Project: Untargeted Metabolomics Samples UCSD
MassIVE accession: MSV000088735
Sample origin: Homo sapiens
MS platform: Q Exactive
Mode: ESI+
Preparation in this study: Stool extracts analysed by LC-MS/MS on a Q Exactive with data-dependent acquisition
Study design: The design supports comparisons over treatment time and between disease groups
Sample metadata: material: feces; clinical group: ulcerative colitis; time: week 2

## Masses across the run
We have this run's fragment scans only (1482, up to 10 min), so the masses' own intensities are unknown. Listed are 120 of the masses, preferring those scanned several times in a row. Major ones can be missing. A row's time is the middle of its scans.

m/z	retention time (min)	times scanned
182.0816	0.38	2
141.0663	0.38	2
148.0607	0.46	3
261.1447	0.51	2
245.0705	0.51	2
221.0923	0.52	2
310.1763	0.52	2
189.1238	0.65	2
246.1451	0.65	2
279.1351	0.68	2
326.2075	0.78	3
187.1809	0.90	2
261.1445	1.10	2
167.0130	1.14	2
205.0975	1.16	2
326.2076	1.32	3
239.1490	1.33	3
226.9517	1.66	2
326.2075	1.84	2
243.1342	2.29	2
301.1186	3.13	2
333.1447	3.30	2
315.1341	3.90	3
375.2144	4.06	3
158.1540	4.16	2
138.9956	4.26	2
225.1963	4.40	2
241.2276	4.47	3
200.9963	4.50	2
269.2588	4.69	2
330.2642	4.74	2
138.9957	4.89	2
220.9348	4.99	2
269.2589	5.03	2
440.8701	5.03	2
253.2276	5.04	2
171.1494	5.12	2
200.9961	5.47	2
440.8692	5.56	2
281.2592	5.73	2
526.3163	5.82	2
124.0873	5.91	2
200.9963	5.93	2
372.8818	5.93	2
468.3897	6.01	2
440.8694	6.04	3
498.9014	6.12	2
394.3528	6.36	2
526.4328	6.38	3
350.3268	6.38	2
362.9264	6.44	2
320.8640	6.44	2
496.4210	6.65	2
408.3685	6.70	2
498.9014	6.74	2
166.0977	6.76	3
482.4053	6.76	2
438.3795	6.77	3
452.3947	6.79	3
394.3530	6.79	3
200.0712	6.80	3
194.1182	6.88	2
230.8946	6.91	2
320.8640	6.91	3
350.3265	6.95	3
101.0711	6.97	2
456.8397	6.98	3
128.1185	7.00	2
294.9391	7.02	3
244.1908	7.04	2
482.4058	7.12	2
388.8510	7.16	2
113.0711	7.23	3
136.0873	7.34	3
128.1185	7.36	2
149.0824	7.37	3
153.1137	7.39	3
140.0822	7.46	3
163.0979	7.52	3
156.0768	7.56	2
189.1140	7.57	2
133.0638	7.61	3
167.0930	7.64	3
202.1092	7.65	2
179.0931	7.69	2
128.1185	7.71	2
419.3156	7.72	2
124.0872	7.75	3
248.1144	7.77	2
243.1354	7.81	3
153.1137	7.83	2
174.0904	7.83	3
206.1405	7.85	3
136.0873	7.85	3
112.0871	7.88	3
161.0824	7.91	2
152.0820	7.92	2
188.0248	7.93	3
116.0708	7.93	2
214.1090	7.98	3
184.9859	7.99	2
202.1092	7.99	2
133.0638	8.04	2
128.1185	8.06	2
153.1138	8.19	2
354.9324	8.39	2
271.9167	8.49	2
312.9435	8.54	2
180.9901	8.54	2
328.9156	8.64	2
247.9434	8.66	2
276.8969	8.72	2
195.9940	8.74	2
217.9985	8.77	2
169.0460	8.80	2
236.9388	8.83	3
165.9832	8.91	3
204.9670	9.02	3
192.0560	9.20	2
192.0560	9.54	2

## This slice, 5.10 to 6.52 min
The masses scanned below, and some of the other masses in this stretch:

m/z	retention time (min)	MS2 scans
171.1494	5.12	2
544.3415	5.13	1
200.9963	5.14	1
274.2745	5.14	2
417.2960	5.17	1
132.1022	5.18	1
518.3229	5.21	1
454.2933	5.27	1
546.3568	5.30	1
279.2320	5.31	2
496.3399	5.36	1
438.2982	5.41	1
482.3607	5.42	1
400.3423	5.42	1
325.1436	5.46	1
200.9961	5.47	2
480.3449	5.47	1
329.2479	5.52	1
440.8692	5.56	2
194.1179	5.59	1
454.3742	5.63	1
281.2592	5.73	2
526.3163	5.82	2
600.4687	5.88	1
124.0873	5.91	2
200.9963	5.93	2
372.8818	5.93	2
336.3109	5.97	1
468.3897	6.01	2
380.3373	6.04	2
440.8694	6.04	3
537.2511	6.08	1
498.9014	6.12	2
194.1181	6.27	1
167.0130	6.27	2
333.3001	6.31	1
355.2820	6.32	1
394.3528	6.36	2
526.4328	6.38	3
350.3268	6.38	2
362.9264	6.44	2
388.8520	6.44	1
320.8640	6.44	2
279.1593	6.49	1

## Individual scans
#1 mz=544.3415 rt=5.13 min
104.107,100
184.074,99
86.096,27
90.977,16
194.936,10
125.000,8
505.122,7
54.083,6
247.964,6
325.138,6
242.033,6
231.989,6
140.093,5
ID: [M+H]+ of LPC 20:4, C28H50NO7P (rule-based lipid annotation).
Fragment ions: 184.074 = C5H15NO4P+; 125.000 = C2H6O4P+; 104.107 = C5H14NO+; 86.096 = C5H12N+

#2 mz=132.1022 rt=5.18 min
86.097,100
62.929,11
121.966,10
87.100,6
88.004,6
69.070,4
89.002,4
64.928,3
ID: Likely formula C6H13NO2 ([M+H]+, ion C6H14NO2+).
Structure candidates for C6H13NO2 [M+H]+, most likely first: 0.40 Leucine, CC(C)CC(N)C(=O)O; 0.13 Isoleucine, CCC(C)C(N)C(=O)O; 0.47 something else
Fragment ions: 86.097 = C5H12N+

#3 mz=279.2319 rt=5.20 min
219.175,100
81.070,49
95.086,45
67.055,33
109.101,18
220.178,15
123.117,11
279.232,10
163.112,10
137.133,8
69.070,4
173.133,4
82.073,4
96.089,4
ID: Ion formula C18H31O2+; adduct and structure open.
Fragment ions: 279.232 = precursor; 219.175 = C15H23O+; 163.112 = C11H15O+; 137.133 = C10H17+; 123.117 = C9H15+; 109.101 = C8H13+; 95.086 = C7H11+; 81.070 = C6H9+; 69.070 = C5H9+; 67.055 = C5H7+

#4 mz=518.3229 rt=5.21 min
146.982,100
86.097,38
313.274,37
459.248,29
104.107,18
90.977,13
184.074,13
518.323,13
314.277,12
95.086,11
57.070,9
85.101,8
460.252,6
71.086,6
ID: [M+Na]+ of C24H50NO7P. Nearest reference: LPC 16:0; the fit is partial.
Fragment ions: 518.323 = precursor; 459.248 = C21H41NaO7P+; 313.274 = C19H37O3+; 146.982 = C2H5NaO4P+; 104.107 = C5H14NO+; 95.086 = C7H11+; 86.097 = C5H12N+; 85.101 = C6H13+; 71.086 = C5H11+; 57.070 = C4H9+

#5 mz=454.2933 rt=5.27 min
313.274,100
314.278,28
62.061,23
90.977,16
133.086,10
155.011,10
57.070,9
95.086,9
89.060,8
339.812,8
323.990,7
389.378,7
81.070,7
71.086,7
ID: [M+H]+ of LPE 16:0, C21H44NO7P (rule-based lipid annotation). Branching and the place of the chain on the backbone are not determined.
Fragment ions: 313.274 = C19H37O3+; 155.011 = C3H8O5P+; 133.086 = C6H13O3+; 95.086 = C7H11+; 89.060 = C4H9O2+; 81.070 = C6H9+; 71.086 = C5H11+; 62.061 = C2H8NO+; 57.070 = C4H9+

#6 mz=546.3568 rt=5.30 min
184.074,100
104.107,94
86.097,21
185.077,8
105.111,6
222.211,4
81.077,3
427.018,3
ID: lysophosphatidylcholine; LPC 20:3; C28H52NO7P; [M+H]+.
Fragment ions: 184.074 = C5H15NO4P+; 104.107 = C5H14NO+; 86.097 = C5H12N+

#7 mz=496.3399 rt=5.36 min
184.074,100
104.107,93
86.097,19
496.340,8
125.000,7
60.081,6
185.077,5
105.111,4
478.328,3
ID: Lipid: LPC 16:0 (C24H50NO7P, [M+H]+). Branching and the place of the chain on the backbone are not determined.
Fragment ions: 496.340 = precursor; 184.074 = C5H15NO4P+; 125.000 = C2H6O4P+; 104.107 = C5H14NO+; 86.097 = C5H12N+; 60.081 = C3H10N+

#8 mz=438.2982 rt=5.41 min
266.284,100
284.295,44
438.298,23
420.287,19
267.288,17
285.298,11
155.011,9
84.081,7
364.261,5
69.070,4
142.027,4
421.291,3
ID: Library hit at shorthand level: LPE O-16:1 | C21H44NO6P | [M+H]+.
Fragment ions: 438.298 = precursor; 420.287 = C21H43NO5P+; 364.261 = C18H39NO4P+; 284.295 = C18H38NO+; 266.284 = C18H36N+; 155.011 = C3H8O5P+; 142.027 = C2H9NO4P+; 84.081 = C5H10N+

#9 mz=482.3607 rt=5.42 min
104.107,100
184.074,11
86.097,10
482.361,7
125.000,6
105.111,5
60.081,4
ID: C24H52NO6P, seen as [M+H]+: LPC O-16:0.
Fragment ions: 482.361 = precursor; 184.074 = C5H15NO4P+; 125.000 = C2H6O4P+; 104.107 = C5H14NO+; 86.097 = C5H12N+; 60.081 = C3H10N+

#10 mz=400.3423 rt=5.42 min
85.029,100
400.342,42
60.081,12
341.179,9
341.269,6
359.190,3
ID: Ion formula C23H46NO4+; adduct and structure open.
Fragment ions: 400.342 = precursor; 341.269 = C20H37O4+; 85.029 = C4H5O2+; 60.081 = C3H10N+

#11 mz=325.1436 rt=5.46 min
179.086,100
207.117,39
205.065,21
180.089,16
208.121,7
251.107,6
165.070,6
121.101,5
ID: Ion formula C20H21O4+; adduct and structure open.
Fragment ions: 251.107 = C17H15O2+; 207.117 = C16H15+; 205.065 = C15H9O+; 179.086 = C14H11+; 165.070 = C13H9+; 121.101 = C9H13+

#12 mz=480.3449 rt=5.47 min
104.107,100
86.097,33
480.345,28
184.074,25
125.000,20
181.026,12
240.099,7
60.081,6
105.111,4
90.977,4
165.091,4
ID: Ion formula C24H51NO6P+; adduct and structure open.
Fragment ions: 480.345 = precursor; 240.099 = C8H19NO5P+; 184.074 = C5H15NO4P+; 181.026 = C5H10O5P+; 125.000 = C2H6O4P+; 104.107 = C5H14NO+; 86.097 = C5H12N+; 60.081 = C3H10N+

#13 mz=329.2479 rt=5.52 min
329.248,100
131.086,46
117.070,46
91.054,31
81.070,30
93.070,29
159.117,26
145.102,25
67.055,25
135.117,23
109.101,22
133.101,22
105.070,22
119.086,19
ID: Probably FA 22:5;O, C22H34O3, as [M+H-H2O]+.
Fragment ions: 329.248 = precursor; 159.117 = C12H15+; 145.102 = C11H13+; 135.117 = C10H15+; 133.101 = C10H13+; 131.086 = C10H11+; 119.086 = C9H11+; 117.070 = C9H9+; 109.101 = C8H13+; 105.070 = C8H9+; 93.070 = C7H9+; 91.054 = C7H7+; 81.070 = C6H9+; 67.055 = C5H7+

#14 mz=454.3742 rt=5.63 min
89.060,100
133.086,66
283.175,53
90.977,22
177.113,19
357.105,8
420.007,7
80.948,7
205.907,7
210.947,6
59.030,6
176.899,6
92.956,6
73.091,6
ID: [M+NH4]+ of C23H48O7; a weak lead is CCCCCCCCCCCOCCOCCOCCOCCOCCOCCO or something close to it. This scan alone may not settle the call.
Fragment ions: 283.175 = C12H27O7+; 177.113 = C8H17O4+; 133.086 = C6H13O3+; 89.060 = C4H9O2+

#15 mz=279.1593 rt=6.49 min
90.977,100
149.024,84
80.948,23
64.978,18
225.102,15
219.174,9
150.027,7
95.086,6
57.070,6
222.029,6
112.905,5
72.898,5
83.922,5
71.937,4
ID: Ion formula C16H23O4+; adduct and structure open. Some main peaks are unassigned, so the spectrum may be mixed.

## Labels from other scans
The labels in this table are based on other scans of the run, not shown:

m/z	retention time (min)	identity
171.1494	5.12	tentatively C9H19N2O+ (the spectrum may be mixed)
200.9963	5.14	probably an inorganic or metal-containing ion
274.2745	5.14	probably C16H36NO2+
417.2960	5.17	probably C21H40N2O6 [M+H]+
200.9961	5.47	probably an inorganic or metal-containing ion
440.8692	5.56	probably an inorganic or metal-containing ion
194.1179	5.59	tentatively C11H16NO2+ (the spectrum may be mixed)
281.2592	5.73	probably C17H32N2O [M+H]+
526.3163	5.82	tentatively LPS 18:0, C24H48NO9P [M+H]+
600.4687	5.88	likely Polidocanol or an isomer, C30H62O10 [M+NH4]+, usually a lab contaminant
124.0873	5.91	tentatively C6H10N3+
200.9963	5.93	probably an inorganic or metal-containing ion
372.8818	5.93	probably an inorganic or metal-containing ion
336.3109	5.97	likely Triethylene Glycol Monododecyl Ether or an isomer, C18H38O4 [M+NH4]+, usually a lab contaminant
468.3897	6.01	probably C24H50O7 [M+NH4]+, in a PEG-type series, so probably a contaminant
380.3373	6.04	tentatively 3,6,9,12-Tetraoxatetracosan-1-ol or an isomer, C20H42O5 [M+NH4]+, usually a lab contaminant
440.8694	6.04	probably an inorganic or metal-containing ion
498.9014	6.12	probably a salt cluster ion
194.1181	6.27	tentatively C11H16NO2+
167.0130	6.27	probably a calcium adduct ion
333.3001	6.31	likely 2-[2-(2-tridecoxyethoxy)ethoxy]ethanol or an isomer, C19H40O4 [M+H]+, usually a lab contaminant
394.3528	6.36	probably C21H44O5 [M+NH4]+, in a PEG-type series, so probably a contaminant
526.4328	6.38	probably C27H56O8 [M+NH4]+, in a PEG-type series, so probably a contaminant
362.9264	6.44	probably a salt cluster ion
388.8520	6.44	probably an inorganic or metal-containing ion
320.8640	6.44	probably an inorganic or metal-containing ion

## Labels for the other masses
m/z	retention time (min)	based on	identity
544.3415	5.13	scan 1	LPC 20:4, C28H50NO7P [M+H]+
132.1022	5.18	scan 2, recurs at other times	probably C6H13NO2 [M+H]+ (perhaps background, or a peak's tail)
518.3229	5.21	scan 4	tentatively LPC 16:0 or an isomer, C24H50NO7P [M+Na]+
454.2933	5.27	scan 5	LPE 16:0, C21H44NO7P [M+H]+
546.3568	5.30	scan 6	LPC 20:3, C28H52NO7P [M+H]+
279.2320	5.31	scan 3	C18H31O2+
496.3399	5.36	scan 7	LPC 16:0, C24H50NO7P [M+H]+
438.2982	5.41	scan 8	putatively LPE O-16:1, C21H44NO6P [M+H]+
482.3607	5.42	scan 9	putatively LPC O-16:0, C24H52NO6P [M+H]+
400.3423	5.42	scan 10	C23H46NO4+
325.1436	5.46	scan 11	C20H21O4+
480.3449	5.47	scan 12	C24H51NO6P+
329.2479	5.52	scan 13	likely FA 22:5;O, C22H34O3 [M+H-H2O]+
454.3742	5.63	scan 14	tentatively CCCCCCCCCCCOCCOCCOCCOCCOCCOCCO or an isomer, C23H48O7 [M+NH4]+, usually a lab contaminant
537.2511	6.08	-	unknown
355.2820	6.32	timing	probably [M+Na]+ of the molecule that gives 333.3001 (likely 2-[2-(2-tridecoxyethoxy)ethoxy]ethanol or an isomer), usually a lab contaminant
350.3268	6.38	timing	probably [M+NH4]+ of the molecule that gives 333.3001 (likely 2-[2-(2-tridecoxyethoxy)ethoxy]ethanol or an isomer), usually a lab contaminant
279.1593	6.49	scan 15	probably C16H23O4+ (the spectrum may be mixed)

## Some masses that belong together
- At 6.31 min, 3 masses probably come from one molecule, likely 2-[2-(2-tridecoxyethoxy)ethoxy]ethanol or an isomer (C19H40O4), usually a lab contaminant: 333.3001 [M+H]+, 355.2820 [M+Na]+ and 350.3268 [M+NH4]+.